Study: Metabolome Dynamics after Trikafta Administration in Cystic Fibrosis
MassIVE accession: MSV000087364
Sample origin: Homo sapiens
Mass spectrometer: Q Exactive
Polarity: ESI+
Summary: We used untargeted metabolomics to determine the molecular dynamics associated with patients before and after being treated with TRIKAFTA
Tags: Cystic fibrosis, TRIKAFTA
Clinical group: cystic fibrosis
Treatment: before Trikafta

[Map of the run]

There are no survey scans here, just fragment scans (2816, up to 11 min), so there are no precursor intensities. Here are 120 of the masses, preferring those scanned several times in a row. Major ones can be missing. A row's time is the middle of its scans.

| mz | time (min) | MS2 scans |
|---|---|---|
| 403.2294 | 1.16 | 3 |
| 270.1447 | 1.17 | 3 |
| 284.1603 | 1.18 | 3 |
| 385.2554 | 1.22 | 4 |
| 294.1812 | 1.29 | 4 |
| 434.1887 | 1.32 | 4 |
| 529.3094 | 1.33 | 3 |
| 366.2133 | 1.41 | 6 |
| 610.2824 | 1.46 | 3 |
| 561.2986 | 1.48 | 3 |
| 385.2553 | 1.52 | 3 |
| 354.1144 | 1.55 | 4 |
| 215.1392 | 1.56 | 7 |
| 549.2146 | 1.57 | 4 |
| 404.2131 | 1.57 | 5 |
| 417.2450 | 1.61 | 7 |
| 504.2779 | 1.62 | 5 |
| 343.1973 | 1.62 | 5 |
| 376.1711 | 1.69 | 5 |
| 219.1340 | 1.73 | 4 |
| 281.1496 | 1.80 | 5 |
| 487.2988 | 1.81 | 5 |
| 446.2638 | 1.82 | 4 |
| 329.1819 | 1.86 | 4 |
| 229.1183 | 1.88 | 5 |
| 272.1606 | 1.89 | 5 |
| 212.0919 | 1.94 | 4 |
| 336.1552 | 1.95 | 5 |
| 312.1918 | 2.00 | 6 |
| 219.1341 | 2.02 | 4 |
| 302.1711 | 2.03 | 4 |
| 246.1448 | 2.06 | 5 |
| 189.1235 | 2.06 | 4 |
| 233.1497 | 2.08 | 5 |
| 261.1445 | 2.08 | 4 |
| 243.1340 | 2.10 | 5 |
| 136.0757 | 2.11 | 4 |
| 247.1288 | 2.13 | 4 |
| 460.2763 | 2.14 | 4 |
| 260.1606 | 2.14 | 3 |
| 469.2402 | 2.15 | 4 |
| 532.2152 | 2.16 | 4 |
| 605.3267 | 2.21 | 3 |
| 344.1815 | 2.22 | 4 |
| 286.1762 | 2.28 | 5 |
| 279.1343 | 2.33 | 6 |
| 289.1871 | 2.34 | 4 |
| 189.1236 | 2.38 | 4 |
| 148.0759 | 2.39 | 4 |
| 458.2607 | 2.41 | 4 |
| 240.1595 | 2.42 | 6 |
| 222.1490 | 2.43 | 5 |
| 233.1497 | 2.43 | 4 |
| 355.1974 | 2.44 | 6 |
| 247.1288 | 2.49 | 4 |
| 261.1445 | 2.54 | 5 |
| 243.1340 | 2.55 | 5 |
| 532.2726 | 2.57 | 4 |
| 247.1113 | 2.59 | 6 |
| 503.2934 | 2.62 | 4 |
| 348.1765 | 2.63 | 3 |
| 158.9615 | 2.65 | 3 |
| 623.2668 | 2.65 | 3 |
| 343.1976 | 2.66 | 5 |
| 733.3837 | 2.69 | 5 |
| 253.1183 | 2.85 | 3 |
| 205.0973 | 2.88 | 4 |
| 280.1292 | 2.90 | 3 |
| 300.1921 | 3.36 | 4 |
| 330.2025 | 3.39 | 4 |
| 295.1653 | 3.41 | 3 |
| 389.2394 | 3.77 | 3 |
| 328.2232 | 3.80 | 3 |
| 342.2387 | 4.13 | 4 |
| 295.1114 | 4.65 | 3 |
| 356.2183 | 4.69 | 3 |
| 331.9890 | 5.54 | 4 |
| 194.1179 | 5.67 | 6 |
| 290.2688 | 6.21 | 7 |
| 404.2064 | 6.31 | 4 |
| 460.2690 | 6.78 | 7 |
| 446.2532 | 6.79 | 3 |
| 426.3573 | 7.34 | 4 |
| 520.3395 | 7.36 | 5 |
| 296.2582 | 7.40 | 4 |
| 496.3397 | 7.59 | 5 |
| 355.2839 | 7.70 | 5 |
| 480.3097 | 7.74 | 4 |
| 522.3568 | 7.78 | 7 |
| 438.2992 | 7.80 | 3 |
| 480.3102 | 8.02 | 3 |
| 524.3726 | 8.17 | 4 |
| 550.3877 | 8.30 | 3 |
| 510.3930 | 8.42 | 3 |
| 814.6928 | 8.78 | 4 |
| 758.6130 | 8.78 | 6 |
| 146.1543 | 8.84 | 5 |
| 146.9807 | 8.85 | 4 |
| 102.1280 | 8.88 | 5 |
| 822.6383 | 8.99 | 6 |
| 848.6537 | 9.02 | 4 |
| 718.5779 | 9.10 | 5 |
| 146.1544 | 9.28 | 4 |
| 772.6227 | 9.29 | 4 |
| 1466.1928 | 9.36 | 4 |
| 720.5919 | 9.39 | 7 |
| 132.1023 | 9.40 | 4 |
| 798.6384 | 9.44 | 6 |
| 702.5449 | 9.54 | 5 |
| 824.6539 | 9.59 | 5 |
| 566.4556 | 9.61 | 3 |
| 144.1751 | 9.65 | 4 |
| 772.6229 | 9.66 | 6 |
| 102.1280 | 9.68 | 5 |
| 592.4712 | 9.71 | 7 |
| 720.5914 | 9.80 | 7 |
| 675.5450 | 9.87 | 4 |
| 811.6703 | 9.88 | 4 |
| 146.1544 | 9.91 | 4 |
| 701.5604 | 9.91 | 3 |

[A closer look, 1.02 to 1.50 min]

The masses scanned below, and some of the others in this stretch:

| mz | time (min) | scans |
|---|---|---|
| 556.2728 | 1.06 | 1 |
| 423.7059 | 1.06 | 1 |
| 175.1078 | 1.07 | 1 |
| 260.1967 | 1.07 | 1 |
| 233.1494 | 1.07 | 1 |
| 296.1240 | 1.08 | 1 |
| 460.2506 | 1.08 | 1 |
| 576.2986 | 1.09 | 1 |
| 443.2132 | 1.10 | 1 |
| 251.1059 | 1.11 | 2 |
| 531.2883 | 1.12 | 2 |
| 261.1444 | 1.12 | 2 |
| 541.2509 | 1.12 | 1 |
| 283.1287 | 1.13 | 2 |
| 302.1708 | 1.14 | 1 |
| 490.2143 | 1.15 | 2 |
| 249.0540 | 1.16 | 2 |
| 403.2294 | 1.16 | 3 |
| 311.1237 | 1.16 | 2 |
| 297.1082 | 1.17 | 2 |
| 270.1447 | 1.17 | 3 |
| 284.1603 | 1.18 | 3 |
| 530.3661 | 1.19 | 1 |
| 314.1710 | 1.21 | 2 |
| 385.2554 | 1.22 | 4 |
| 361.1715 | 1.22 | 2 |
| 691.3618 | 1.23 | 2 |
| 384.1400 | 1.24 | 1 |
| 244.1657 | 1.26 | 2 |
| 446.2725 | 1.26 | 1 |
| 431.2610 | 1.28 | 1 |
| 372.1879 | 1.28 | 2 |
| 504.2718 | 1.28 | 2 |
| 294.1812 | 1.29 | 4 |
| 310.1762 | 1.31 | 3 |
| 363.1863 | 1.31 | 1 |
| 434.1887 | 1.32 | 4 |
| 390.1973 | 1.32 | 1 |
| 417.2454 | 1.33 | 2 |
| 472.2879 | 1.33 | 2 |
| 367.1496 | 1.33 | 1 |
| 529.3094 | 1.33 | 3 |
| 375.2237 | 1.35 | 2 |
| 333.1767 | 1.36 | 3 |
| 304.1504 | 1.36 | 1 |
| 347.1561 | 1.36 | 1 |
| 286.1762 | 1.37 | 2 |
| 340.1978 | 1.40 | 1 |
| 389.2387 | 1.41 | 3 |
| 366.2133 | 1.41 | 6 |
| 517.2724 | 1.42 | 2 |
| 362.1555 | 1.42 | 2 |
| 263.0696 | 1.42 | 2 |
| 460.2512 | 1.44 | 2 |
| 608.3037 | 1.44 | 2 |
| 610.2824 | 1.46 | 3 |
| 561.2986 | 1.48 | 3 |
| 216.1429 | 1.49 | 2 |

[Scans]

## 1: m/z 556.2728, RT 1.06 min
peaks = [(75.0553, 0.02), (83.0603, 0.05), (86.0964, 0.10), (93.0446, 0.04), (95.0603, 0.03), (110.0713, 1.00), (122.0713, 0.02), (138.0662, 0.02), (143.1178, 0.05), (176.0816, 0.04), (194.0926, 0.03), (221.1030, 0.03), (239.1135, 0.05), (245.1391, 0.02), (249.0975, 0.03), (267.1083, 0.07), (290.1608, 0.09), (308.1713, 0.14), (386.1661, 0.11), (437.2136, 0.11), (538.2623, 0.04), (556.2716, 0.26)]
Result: Likely formula C23H37N7O9 ([M+H]+, ion C23H38N7O9+). Estimated probability 1.00. Likely class: Polypeptides.
Peak assignments:
- 556.2716 = C23H38N7O9+ precursor
- 538.2623 = C23H36N7O8+ (loss of H2O)
- 437.2136 = C19H29N6O6+ (loss of C4H9NO3)
- 386.1661 = C15H24N5O7+ (loss of C8H14N2O2)
- 143.1178 = C7H15N2O+
- 110.0713 = C5H8N3+
- 93.0446 = C5H5N2+
- 86.0964 = C5H12N+
- 83.0603 = C4H7N2+

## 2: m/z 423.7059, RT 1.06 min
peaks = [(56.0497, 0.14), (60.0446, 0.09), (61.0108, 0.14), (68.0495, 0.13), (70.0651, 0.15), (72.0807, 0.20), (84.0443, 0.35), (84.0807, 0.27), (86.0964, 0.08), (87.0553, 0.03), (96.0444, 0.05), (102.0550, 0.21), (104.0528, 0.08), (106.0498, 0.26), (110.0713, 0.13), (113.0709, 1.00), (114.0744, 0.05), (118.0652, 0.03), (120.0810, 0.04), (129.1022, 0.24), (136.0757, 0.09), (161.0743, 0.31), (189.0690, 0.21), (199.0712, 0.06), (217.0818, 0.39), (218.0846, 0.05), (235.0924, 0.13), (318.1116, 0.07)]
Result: Fragments with one fitting formula: 136.0757 C8H10NO+, 113.0709 C5H9N2O+, 106.0498 C3H8NO3+, 102.0550 C4H8NO2+, 86.0964 C5H12N+, 84.0807 C5H10N+, 84.0443 C4H6NO+, 72.0807 C4H10N+, 70.0651 C4H8N+, 68.0495 C4H6N+, 60.0446 C2H6NO+, 56.0497 C3H6N+. Possible markers: 84.0807 (lysine or pipecolate immonium), 84.0443 (glutamate or glutamine fragment), 70.0651 (proline immonium).

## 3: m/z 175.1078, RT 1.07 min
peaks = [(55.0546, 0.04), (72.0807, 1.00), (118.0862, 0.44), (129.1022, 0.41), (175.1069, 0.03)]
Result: The ion is C7H15N2O3+. Estimated probability 1.00. Likely class: Carboxylic acids and derivatives. Possibly formed in the source.
Peak assignments:
- 175.1069 = C7H15N2O3+ precursor
- 129.1022 = C6H13N2O+ (loss of CH2O2)
- 118.0862 = C5H12NO2+ (loss of C2H3NO)
- 72.0807 = C4H10N+ (loss of C3H5NO3)

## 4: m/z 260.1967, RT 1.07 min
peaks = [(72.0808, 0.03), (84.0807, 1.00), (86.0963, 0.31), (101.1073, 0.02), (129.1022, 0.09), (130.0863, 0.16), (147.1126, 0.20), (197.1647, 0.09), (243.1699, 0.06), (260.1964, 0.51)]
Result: [M+H]+, C12H25N3O3, CC(C)CC(NC(=O)C(N)CCCCN)C(=O)O, H-Lys-Leu-OH [level 2] Could also be Lysyl-Isoleucine (CCC(C)C(NC(=O)C(N)CCCCN)C(=O)O). Belongs to Organic acids and derivatives / Carboxylic acids and derivatives.
Peak assignments:
- 260.1964 = C12H26N3O3+ precursor
- 243.1699 = C12H23N2O3+ (loss of NH3)
- 197.1647 = C11H21N2O+ (loss of CH5NO2)
- 147.1126 = C6H15N2O2+ (loss of C6H11NO)
- 130.0863 = C6H12NO2+ (loss of C6H14N2O)
- 129.1022 = C6H13N2O+ (loss of C6H13NO2)
- 101.1073 = C5H13N2+ (loss of C7H13NO3)
- 86.0963 = C5H12N+ (loss of C7H14N2O3)
- 84.0807 = C5H10N+ (loss of C7H16N2O3)

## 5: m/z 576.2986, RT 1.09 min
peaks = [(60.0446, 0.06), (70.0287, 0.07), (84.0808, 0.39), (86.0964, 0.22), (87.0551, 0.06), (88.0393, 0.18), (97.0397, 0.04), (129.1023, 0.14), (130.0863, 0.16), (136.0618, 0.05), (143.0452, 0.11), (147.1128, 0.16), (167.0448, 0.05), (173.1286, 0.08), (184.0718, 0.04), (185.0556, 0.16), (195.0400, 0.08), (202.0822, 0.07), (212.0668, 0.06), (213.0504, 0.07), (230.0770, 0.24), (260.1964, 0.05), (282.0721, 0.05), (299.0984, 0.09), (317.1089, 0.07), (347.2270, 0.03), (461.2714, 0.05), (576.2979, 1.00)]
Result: Likely formula C23H41N7O10 ([M+H]+, ion C23H42N7O10+). Estimated probability 0.99.
Peak assignments:
- 576.2979 = C23H42N7O10+ precursor
- 461.2714 = C19H37N6O7+ (loss of C4H5NO3)
- 317.1089 = C11H17N4O7+
- 260.1964 = C12H26N3O3+
- 230.0770 = C8H12N3O5+
- 213.0504 = C8H9N2O5+
- 202.0822 = C7H12N3O4+
- 195.0400 = C8H7N2O4+
- 185.0556 = C7H9N2O4+
- 184.0718 = C7H10N3O3+
- 173.1286 = C8H17N2O2+
- 167.0448 = C7H7N2O3+
- 147.1128 = C6H15N2O2+
- 143.0452 = C5H7N2O3+
- 136.0618 = C5H6N5+
- 130.0863 = C6H12NO2+
- 129.1023 = C6H13N2O+
- 97.0397 = C4H5N2O+
- 88.0393 = C3H6NO2+
- 87.0551 = C3H7N2O+
- 86.0964 = C5H12N+
- 84.0808 = C5H10N+
- 70.0287 = C3H4NO+
- 60.0446 = C2H6NO+

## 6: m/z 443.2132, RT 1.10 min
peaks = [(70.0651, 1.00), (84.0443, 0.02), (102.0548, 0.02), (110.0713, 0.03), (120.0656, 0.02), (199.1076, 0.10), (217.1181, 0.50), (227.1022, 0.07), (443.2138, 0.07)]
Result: Ion formula probably C17H32N4NaO8+. Another ion of the same compound would help confirm this. Estimated probability 0.61.
Peak assignments:
- 443.2138 = C17H32N4NaO8+ precursor
- 227.1022 = C10H15N2O4+
- 217.1181 = C9H17N2O4+
- 199.1076 = C9H15N2O3+
- 70.0651 = C4H8N+

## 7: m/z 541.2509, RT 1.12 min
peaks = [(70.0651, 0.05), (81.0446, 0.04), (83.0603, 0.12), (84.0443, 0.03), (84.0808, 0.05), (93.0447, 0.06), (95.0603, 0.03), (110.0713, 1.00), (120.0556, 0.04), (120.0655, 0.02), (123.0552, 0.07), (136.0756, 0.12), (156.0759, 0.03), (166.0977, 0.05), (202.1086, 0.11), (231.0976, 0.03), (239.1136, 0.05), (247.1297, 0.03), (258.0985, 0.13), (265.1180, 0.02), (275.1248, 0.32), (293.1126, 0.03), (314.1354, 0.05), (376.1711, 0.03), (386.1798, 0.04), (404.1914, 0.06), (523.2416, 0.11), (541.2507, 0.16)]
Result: Likely formula C25H32N8O6 ([M+H]+, ion C25H33N8O6+). Estimated probability 0.99. Likely class: Polypeptides.
Peak assignments:
- 541.2507 = C25H33N8O6+ precursor
- 523.2416 = C25H31N8O5+ (loss of H2O)
- 386.1798 = C14H24N7O6+ (loss of C11H9N)
- 239.1136 = C10H15N4O3+
- 202.1086 = C10H12N5+
- 166.0977 = C8H12N3O+
- 136.0756 = C8H10NO+
- 123.0552 = C6H7N2O+
- 120.0556 = C6H6N3+
- 110.0713 = C5H8N3+
- 93.0447 = C5H5N2+
- 84.0808 = C5H10N+
- 83.0603 = C4H7N2+
- 70.0651 = C4H8N+
Chance of each structure for C25H32N8O6 [M+H]+:
- CC(O)C(NC(=O)C(Cc1cnc[nH]1)NC(=O)C(N)Cc1cnc[nH]1)C(=O)NC(Cc1ccccc1)C(=O)O (in silico), p=15%
- other, p=85%

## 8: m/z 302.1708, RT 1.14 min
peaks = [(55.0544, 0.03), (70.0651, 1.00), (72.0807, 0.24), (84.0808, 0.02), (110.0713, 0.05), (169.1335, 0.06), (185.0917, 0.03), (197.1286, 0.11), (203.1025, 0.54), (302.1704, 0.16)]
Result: [M+H]+ of C13H23N3O5; a weak lead is Val-Pro-Ser, CC(C)C(N)C(=O)N1CCCC1C(=O)NC(CO)C(=O)O or something close to it. Estimated probability 0.58. Likely class: Polypeptides.
Peak assignments:
- 302.1704 = C13H24N3O5+ precursor
- 203.1025 = C8H15N2O4+ (loss of C5H9NO)
- 197.1286 = C10H17N2O2+ (loss of C3H7NO3)
- 169.1335 = C9H17N2O+ (loss of C4H7NO4)
- 110.0713 = C5H8N3+ (loss of C8H16O5)
- 72.0807 = C4H10N+
- 70.0651 = C4H8N+

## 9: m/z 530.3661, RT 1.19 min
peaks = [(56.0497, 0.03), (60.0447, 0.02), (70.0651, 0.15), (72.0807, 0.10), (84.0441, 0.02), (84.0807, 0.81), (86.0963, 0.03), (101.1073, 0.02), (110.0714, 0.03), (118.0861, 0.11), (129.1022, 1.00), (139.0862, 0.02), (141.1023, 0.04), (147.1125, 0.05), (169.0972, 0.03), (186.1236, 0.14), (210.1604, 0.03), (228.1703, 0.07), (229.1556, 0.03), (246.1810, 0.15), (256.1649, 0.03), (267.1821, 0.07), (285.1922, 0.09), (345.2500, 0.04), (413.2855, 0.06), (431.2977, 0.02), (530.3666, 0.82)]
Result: Likely formula C24H47N7O6 ([M+H]+, ion C24H48N7O6+). Estimated probability 0.99. Likely class: Polypeptides.
Peak assignments:
- 530.3666 = C24H48N7O6+ precursor
- 413.2855 = C19H37N6O4+ (loss of C5H11NO2)
- 285.1922 = C13H25N4O3+
- 267.1821 = C13H23N4O2+
- 246.1810 = C11H24N3O3+
- 228.1703 = C11H22N3O2+
- 186.1236 = C8H16N3O2+
- 147.1125 = C6H15N2O2+
- 129.1022 = C6H13N2O+
- 118.0861 = C5H12NO2+
- 84.0807 = C5H10N+
- 72.0807 = C4H10N+
- 70.0651 = C4H8N+
Chance of each structure for C24H47N7O6 [M+H]+:
- CC(C)C(NC(=O)C(CCCCN)NC(=O)C(NC(=O)C(CCCCN)NC(=O)CN)C(C)C)C(=O)O (in silico), p=6%
- CC(C)C(NC(=O)C(CCCCN)NC(=O)C(NC(=O)CNC(=O)C(N)CCCCN)C(C)C)C(=O)O (in silico), p=4%
- other, p=90%

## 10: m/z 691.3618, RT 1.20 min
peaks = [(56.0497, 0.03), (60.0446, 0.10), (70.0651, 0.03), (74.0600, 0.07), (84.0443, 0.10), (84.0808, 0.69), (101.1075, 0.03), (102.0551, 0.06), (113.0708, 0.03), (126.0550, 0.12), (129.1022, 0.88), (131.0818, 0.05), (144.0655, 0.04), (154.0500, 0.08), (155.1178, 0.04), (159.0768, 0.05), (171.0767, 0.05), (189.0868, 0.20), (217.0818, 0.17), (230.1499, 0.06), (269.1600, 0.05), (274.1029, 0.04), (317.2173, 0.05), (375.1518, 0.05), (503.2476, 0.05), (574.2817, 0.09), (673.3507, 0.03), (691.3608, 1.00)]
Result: Likely formula C28H50N8O12 ([M+H]+, ion C28H51N8O12+). Estimated probability 0.91. Likely class: Carboxylic acids and derivatives.
Peak assignments:
- 691.3608 = C28H51N8O12+ precursor
- 574.2817 = C23H40N7O10+ (loss of C5H11NO2)
- 317.2173 = C14H29N4O4+
- 274.1029 = C10H16N3O6+
- 230.1499 = C10H20N3O3+
- 217.0818 = C8H13N2O5+
- 189.0868 = C7H13N2O4+
- 171.0767 = C7H11N2O3+
- 159.0768 = C6H11N2O3+
- 155.1178 = C8H15N2O+
- 154.0500 = C7H8NO3+
- 144.0655 = C6H10NO3+
- 131.0818 = C5H11N2O2+
- 129.1022 = C6H13N2O+
- 126.0550 = C6H8NO2+
- 102.0551 = C4H8NO2+
- 84.0808 = C5H10N+
- 84.0443 = C4H6NO+
- 74.0600 = C3H8NO+
- 60.0446 = C2H6NO+

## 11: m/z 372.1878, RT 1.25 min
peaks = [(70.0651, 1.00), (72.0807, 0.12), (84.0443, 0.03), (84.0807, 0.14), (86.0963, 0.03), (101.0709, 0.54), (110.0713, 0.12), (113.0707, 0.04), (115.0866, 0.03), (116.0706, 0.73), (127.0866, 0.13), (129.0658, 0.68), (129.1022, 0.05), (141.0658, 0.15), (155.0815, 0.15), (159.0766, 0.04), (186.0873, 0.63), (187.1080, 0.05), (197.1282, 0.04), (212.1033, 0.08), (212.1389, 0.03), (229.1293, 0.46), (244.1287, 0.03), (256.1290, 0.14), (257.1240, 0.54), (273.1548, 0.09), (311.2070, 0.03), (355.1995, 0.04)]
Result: Likely formula C15H25N5O6 ([M+H]+, ion C15H26N5O6+). Estimated probability 1.00. Likely class: Polypeptides.
Peak assignments:
- 273.1548 = C11H21N4O4+ (loss of C4H5NO2)
- 257.1240 = C10H17N4O4+ (loss of C5H9NO2)
- 256.1290 = C11H18N3O4+ (loss of C4H8N2O2)
- 229.1293 = C9H17N4O3+ (loss of C6H9NO3)
- 212.1033 = C9H14N3O3+ (loss of C6H12N2O3)
- 197.1282 = C10H17N2O2+ (loss of C5H9N3O4)
- 187.1080 = C8H15N2O3+ (loss of C7H11N3O3)
- 186.0873 = C7H12N3O3+ (loss of C8H14N2O3)
- 159.0766 = C6H11N2O3+
- 155.0815 = C7H11N2O2+
- 141.0658 = C6H9N2O2+
- 129.1022 = C6H13N2O+
- 129.0658 = C5H9N2O2+
- 127.0866 = C6H11N2O+
- 116.0706 = C5H10NO2+
- 113.0707 = C5H9N2O+
- 110.0713 = C5H8N3+
- 101.0709 = C4H9N2O+
- 84.0807 = C5H10N+
- 72.0807 = C4H10N+
- 70.0651 = C4H8N+

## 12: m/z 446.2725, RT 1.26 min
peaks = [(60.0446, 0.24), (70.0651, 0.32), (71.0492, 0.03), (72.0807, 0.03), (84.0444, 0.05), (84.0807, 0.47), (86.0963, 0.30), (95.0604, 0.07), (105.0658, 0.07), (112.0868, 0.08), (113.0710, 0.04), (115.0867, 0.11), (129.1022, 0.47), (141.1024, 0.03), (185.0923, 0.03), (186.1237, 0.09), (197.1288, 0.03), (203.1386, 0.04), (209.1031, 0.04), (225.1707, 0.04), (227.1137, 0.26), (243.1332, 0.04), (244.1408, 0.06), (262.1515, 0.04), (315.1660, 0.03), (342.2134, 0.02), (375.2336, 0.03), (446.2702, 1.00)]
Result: Fragments with one fitting formula: 141.1024 C7H13N2O+, 129.1022 C6H13N2O+, 115.0867 C5H11N2O+, 113.0710 C5H9N2O+, 112.0868 C5H10N3+, 105.0658 C3H9N2O2+, 95.0604 C5H7N2+, 86.0963 C5H12N+, 84.0807 C5H10N+, 84.0444 C4H6NO+, 72.0807 C4H10N+, 71.0492 C4H7O+, 70.0651 C4H8N+, 60.0446 C2H6NO+. Possible markers: 86.0963 (leucine or isoleucine immonium), 84.0807 (lysine or pipecolate immonium), 70.0651 (proline immonium).

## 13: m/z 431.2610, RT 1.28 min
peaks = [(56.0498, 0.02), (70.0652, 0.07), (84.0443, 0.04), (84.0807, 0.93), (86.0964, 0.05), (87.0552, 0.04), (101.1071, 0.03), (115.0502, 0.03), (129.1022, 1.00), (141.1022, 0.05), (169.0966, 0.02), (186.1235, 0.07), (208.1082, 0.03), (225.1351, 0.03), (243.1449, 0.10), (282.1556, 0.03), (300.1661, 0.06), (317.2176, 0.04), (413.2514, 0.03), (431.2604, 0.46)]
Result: Likely formula C18H34N6O6 ([M+H]+, ion C18H35N6O6+). Estimated probability 0.99. Likely class: Polypeptides.
Peak assignments:
- 431.2604 = C18H35N6O6+ precursor
- 317.2176 = C14H29N4O4+ (loss of C4H6N2O2)
- 300.1661 = C12H22N5O4+ (loss of C6H13NO2)
- 243.1449 = C10H19N4O3+ (loss of C8H16N2O3)
- 186.1235 = C8H16N3O2+
- 141.1022 = C7H13N2O+
- 129.1022 = C6H13N2O+
- 86.0964 = C5H12N+
- 84.0807 = C5H10N+
- 84.0443 = C4H6NO+
- 70.0652 = C4H8N+

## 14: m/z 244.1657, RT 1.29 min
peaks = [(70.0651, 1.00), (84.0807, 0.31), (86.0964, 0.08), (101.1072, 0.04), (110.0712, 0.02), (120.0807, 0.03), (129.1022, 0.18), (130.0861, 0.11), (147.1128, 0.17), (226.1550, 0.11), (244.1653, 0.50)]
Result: Level 3: related to the [M+H]+ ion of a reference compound, CCCC=CC(=O)NC(CCCCN)C(=O)O, with +N -CH (+0.9952 Da). That gives C11H21N3O3 ([M+H]+). Treat the relationship as a lead only.
Peak assignments:
- 244.1653 = C11H22N3O3+ precursor
- 226.1550 = C11H20N3O2+ (loss of H2O)
- 147.1128 = C6H15N2O2+ (loss of C5H7NO)
- 130.0861 = C6H12NO2+ (loss of C5H10N2O)
- 129.1022 = C6H13N2O+ (loss of C5H9NO2)
- 110.0712 = C5H8N3+ (loss of C6H14O3)
- 101.1072 = C5H13N2+ (loss of C6H9NO3)
- 86.0964 = C5H12N+ (loss of C6H10N2O3)
- 84.0807 = C5H10N+ (loss of C6H12N2O3)
- 70.0651 = C4H8N+ (loss of C7H14N2O3)

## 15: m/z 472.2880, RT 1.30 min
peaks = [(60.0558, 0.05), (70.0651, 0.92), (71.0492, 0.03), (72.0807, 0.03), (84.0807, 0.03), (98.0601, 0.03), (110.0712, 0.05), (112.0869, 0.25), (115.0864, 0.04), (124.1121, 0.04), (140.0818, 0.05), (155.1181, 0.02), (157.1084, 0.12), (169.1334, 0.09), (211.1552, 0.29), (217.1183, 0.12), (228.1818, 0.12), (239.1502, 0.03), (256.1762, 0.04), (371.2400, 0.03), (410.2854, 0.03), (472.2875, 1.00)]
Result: Likely formula C20H37N7O6 ([M+H]+, ion C20H38N7O6+). Estimated probability 0.99. Likely class: Carboxylic acids and derivatives.
Peak assignments:
- 472.2875 = C20H38N7O6+ precursor
- 228.1818 = C10H22N5O+
- 217.1183 = C9H17N2O4+
- 211.1552 = C10H19N4O+
- 169.1334 = C9H17N2O+
- 157.1084 = C6H13N4O+
- 140.0818 = C6H10N3O+
- 124.1121 = C8H14N+
- 115.0864 = C5H11N2O+
- 112.0869 = C5H10N3+
- 110.0712 = C5H8N3+
- 70.0651 = C4H8N+
Chance of each structure for C20H37N7O6 [M+H]+:
- CC(C)C(NC(=O)C(N)CCCNC(=N)N)C(=O)N1CCCC1C(=O)NC(C(=O)O)C(C)O (in silico), p=15%
- other, p=85%

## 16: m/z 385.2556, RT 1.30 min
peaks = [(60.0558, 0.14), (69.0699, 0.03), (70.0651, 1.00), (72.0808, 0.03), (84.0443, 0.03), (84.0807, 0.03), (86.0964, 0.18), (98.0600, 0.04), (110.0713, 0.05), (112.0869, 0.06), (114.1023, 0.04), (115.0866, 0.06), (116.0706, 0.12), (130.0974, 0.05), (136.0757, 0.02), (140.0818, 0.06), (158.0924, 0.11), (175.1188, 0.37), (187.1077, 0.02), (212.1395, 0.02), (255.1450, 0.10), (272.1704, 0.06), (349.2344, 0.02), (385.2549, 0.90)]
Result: Likely formula C17H32N6O4 ([M+H]+, ion C17H33N6O4+). Estimated probability 0.99. Likely class: Polypeptides.
Peak assignments:
- 385.2549 = C17H33N6O4+ precursor
- 272.1704 = C11H22N5O3+ (loss of C6H11NO)
- 255.1450 = C11H19N4O3+ (loss of C6H14N2O)
- 175.1188 = C6H15N4O2+
- 158.0924 = C6H12N3O2+
- 140.0818 = C6H10N3O+
- 130.0974 = C5H12N3O+
- 116.0706 = C5H10NO2+
- 115.0866 = C5H11N2O+
- 114.1023 = C5H12N3+
- 112.0869 = C5H10N3+
- 110.0713 = C5H8N3+
- 86.0964 = C5H12N+
- 70.0651 = C4H8N+
Chance of each structure for C17H32N6O4 [M+H]+:
- leucylprolylarginine, CC(C)CC(N)C(=O)N1CCCC1C(=O)NC(CCCN=C(N)N)C(=O)O, p=18%
- Ile-Pro-Arg, CCC(C)C(N)C(=O)N1CCCC1C(=O)NC(CCCN=C(N)N)C(=O)O, p=12%
- other, p=70%

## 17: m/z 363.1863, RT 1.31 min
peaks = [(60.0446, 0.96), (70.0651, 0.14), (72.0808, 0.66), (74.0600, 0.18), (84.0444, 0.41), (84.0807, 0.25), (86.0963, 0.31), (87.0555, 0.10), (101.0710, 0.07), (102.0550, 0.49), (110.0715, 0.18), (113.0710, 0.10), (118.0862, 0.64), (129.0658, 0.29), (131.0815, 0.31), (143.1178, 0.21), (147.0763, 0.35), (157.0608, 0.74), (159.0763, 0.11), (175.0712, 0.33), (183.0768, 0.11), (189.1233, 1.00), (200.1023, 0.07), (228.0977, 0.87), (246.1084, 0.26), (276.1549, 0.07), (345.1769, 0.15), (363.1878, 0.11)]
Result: Likely formula C14H26N4O7 ([M+H]+, ion C14H27N4O7+). Estimated probability 0.97. Likely class: Polypeptides.
Peak assignments:
- 363.1878 = C14H27N4O7+ precursor
- 345.1769 = C14H25N4O6+ (loss of H2O)
- 276.1549 = C11H22N3O5+ (loss of C3H5NO2)
- 246.1084 = C9H16N3O5+ (loss of C5H11NO2)
- 228.0977 = C9H14N3O4+ (loss of C5H13NO3)
- 200.1023 = C8H14N3O3+ (loss of C6H13NO4)
- 189.1233 = C8H17N2O3+ (loss of C6H10N2O4)
- 183.0768 = C8H11N2O3+ (loss of C6H16N2O4)
- 175.0712 = C6H11N2O4+ (loss of C8H16N2O3)
- 159.0763 = C6H11N2O3+
- 157.0608 = C6H9N2O3+
- 147.0763 = C5H11N2O3+
- 143.1178 = C7H15N2O+
- 131.0815 = C5H11N2O2+
- 129.0658 = C5H9N2O2+
- 118.0862 = C5H12NO2+
- 113.0710 = C5H9N2O+
- 110.0715 = C5H8N3+
- 102.0550 = C4H8NO2+
- 101.0710 = C4H9N2O+
- 87.0555 = C3H7N2O+
- 86.0963 = C5H12N+
- 84.0807 = C5H10N+
- 84.0444 = C4H6NO+
- 74.0600 = C3H8NO+
- 72.0808 = C4H10N+
- 70.0651 = C4H8N+
- 60.0446 = C2H6NO+
Chance of each structure for C14H26N4O7 [M+H]+:
- CC(NC(=O)C(CO)NC(=O)C(N)CO)C(=O)NC(C(=O)O)C(C)C (in silico), p=19%
- other, p=81%

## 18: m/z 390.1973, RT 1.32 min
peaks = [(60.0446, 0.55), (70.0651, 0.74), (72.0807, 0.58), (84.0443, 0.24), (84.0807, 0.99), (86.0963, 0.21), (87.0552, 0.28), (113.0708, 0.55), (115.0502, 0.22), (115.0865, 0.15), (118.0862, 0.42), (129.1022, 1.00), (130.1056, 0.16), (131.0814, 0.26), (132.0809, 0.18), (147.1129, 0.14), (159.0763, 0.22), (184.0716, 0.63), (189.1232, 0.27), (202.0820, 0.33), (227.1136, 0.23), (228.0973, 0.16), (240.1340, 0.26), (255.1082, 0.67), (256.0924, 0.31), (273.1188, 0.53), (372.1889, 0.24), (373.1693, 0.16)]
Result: Precursor loses NH3 to 373.1693. Fragments with one fitting formula: 159.0763 C6H11N2O3+, 147.1129 C6H15N2O2+, 132.0809 C9H10N+, 131.0814 C5H11N2O2+, 118.0862 C5H12NO2+, 115.0865 C5H11N2O+, 115.0502 C4H7N2O2+, 113.0708 C5H9N2O+, 87.0552 C3H7N2O+, 86.0963 C5H12N+, 84.0807 C5H10N+, 84.0443 C4H6NO+, 72.0807 C4H10N+, 70.0651 C4H8N+, 60.0446 C2H6NO+. Possible markers: 84.0807 (lysine or pipecolate immonium), 84.0443 (glutamate or glutamine fragment), 70.0651 (proline immonium). Tentative formulas, best first: C15H28N5O7+, score 0.33.

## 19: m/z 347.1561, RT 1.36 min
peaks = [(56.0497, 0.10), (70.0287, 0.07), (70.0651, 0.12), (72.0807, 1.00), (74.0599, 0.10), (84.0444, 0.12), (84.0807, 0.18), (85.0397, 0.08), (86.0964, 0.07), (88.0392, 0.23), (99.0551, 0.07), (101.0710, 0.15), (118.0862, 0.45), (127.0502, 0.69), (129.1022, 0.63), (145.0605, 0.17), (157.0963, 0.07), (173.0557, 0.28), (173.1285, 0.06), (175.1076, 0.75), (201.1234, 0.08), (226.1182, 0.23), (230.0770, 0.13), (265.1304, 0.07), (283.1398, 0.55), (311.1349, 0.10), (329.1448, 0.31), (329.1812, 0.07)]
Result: Likely formula C13H22N4O7 ([M+H]+, ion C13H23N4O7+). Estimated probability 0.96.
Peak assignments:
- 329.1448 = C13H21N4O6+ (loss of H2O)
- 311.1349 = C13H19N4O5+ (loss of 2 H2O)
- 283.1398 = C12H19N4O4+ (loss of CH2O2 + H2O)
- 265.1304 = C12H17N4O3+
- 230.0770 = C8H12N3O5+ (loss of C5H11NO2)
- 226.1182 = C10H16N3O3+ (loss of C3H7NO4)
- 201.1234 = C9H17N2O3+ (loss of C4H6N2O4)
- 175.1076 = C7H15N2O3+ (loss of C6H8N2O4)
- 173.1285 = C8H17N2O2+ (loss of C5H6N2O5)
- 173.0557 = C6H9N2O4+ (loss of C7H14N2O3)
- 157.0963 = C7H13N2O2+ (loss of C6H10N2O5)
- 145.0605 = C5H9N2O3+
- 129.1022 = C6H13N2O+
- 127.0502 = C5H7N2O2+
- 118.0862 = C5H12NO2+
- 101.0710 = C4H9N2O+
- 99.0551 = C4H7N2O+
- 88.0392 = C3H6NO2+
- 86.0964 = C5H12N+
- 85.0397 = C3H5N2O+
- 84.0807 = C5H10N+
- 84.0444 = C4H6NO+
- 74.0599 = C3H8NO+
- 72.0807 = C4H10N+
- 70.0651 = C4H8N+
- 70.0287 = C3H4NO+
- 56.0497 = C3H6N+
Chance of each structure for C13H22N4O7 [M+H]+:
- CC(C)C(NC(=O)CNC(=O)C(CC(=O)O)NC(=O)CN)C(=O)O (in silico), p=17%
- other, p=83%

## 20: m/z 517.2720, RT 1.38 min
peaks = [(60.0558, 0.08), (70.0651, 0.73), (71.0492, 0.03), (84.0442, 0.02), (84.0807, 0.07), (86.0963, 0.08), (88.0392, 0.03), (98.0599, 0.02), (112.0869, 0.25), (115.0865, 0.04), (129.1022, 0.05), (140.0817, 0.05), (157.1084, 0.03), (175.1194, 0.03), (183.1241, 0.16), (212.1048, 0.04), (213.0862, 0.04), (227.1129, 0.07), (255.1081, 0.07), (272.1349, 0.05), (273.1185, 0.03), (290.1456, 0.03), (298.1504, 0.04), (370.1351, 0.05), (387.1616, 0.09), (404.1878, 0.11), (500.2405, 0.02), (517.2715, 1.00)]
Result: Fragments with one fitting formula: 140.0817 C6H10N3O+, 115.0865 C5H11N2O+, 112.0869 C5H10N3+, 86.0963 C5H12N+, 84.0807 C5H10N+, 70.0651 C4H8N+. Possible markers: 70.0651 (proline immonium). Tentative formulas, best first: C19H41N4O12+, score 0.21.

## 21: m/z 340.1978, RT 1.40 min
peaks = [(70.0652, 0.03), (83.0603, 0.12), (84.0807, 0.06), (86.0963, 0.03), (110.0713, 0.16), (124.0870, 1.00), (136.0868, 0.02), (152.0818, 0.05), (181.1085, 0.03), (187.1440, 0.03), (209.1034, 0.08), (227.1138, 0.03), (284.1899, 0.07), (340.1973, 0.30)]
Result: Likely formula C15H25N5O4 ([M+H]+, ion C15H26N5O4+). Estimated probability 0.97.
Peak assignments:
- 340.1973 = C15H26N5O4+ precursor
- 209.1034 = C9H13N4O2+ (loss of C6H13NO2)
- 152.0818 = C7H10N3O+ (loss of C8H16N2O3)
- 124.0870 = C6H10N3+
- 110.0713 = C5H8N3+
- 84.0807 = C5H10N+
- 83.0603 = C4H7N2+

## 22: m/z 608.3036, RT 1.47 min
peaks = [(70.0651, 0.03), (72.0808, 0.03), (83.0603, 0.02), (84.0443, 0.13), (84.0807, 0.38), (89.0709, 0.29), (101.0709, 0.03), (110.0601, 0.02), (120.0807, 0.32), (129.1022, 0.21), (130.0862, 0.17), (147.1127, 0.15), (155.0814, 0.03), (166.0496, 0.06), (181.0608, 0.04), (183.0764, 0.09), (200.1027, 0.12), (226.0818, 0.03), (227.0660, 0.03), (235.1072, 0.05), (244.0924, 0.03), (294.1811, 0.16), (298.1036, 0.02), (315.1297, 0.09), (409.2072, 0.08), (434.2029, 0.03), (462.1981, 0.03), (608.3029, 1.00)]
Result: Likely CC(N)C(=O)NC(CCC(N)=O)C(=O)NC(CC(=O)O)C(=O)NC(Cc1ccccc1)C(=O)NC(CCCCN)C(=O)O or a close isomer (C27H41N7O9, [M+H]+). Estimated probability 0.74. Likely class: Peptidomimetics.
Peak assignments:
- 608.3029 = C27H42N7O9+ precursor
- 462.1981 = C21H28N5O7+ (loss of C6H14N2O2)
- 434.2029 = C20H28N5O6+ (loss of C7H14N2O3)
- 409.2072 = C19H29N4O6+ (loss of C8H13N3O3)
- 315.1297 = C12H19N4O6+
- 294.1811 = C15H24N3O3+
- 244.0924 = C9H14N3O5+
- 235.1072 = C12H15N2O3+
- 227.0660 = C9H11N2O5+
- 226.0818 = C9H12N3O4+
- 200.1027 = C8H14N3O3+
- 183.0764 = C8H11N2O3+
- 181.0608 = C8H9N2O3+
- 166.0496 = C8H8NO3+
- 155.0814 = C7H11N2O2+
- 147.1127 = C6H15N2O2+
- 130.0862 = C6H12NO2+
- 129.1022 = C6H13N2O+
- 120.0807 = C8H10N+
- 110.0601 = C6H8NO+
- 101.0709 = C4H9N2O+
- 89.0709 = C3H9N2O+
- 84.0807 = C5H10N+
- 84.0443 = C4H6NO+
- 83.0603 = C4H7N2+
- 72.0808 = C4H10N+
- 70.0651 = C4H8N+

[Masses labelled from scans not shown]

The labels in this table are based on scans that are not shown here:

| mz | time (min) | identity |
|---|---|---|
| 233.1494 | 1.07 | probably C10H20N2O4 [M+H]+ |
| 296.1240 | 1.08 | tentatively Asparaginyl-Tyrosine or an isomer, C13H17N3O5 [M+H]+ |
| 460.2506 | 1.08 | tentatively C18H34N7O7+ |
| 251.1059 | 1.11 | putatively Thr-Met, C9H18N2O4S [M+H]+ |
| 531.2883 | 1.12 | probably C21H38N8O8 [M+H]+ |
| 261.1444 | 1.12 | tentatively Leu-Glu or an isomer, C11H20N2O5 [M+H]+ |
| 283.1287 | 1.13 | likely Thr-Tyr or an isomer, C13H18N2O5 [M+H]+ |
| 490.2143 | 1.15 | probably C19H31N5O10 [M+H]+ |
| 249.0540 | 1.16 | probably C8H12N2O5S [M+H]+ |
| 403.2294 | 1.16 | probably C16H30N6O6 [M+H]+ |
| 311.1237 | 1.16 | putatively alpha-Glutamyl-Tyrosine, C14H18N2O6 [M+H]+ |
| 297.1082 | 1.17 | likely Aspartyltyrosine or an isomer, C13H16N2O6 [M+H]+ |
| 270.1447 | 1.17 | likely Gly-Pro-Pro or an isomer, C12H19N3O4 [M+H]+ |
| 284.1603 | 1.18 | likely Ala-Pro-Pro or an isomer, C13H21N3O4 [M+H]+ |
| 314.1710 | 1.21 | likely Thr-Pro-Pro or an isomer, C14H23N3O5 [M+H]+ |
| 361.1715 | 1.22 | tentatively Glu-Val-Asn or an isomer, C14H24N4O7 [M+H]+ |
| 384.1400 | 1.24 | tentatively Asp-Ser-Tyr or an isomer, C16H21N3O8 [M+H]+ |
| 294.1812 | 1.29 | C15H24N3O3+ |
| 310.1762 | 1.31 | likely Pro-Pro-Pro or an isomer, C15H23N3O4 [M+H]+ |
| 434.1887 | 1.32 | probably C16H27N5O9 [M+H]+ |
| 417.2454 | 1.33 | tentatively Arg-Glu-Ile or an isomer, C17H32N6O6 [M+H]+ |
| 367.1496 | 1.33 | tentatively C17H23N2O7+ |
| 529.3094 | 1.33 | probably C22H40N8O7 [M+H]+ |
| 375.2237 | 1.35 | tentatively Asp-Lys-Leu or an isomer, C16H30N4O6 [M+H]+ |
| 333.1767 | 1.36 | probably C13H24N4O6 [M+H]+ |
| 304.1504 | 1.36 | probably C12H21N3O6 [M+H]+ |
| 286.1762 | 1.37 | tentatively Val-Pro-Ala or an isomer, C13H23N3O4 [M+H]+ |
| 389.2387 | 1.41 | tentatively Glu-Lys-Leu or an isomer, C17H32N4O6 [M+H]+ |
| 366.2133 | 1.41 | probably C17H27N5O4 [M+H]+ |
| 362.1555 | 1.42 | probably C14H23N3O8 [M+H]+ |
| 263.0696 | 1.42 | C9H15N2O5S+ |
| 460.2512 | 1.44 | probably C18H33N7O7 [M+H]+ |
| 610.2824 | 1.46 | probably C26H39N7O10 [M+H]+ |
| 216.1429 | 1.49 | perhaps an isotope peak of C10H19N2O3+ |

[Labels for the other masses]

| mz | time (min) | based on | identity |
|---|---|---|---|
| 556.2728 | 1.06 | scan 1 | probably C23H37N7O9 [M+H]+ |
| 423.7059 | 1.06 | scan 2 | unknown |
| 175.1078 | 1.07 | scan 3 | C7H15N2O3+ |
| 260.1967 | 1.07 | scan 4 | putatively H-Lys-Leu-OH or an isomer, C12H25N3O3 [M+H]+ |
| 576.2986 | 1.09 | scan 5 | probably C23H41N7O10 [M+H]+ |
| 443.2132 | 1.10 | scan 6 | tentatively C17H32N4NaO8+ |
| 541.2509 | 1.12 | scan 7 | probably C25H32N8O6 [M+H]+ |
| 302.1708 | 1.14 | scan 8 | tentatively Val-Pro-Ser or an isomer, C13H23N3O5 [M+H]+ |
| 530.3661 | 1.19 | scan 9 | probably C24H47N7O6 [M+H]+ |
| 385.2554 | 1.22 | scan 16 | probably C17H32N6O4 [M+H]+ |
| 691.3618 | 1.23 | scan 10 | probably C28H50N8O12 [M+H]+ |
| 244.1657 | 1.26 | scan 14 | probably C11H21N3O3 [M+H]+ |
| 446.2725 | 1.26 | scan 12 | unknown |
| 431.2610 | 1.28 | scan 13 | probably C18H34N6O6 [M+H]+ |
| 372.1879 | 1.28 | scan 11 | probably C15H25N5O6 [M+H]+ |
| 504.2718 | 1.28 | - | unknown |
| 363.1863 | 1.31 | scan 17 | probably C14H26N4O7 [M+H]+ |
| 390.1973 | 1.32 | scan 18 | unknown |
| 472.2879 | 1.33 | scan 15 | probably C20H37N7O6 [M+H]+ |
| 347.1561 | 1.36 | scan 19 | probably C13H22N4O7 [M+H]+ |
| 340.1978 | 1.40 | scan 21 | probably C15H25N5O4 [M+H]+ |
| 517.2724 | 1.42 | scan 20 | unknown |
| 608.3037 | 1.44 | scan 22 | likely CC(N)C(=O)NC(CCC(N)=O)C(=O)NC(CC(=O)O)C(=O)NC(Cc1ccccc1)C(=O)NC(CCCCN)C(=O)O or an isomer, C27H41N7O9 [M+H]+ |
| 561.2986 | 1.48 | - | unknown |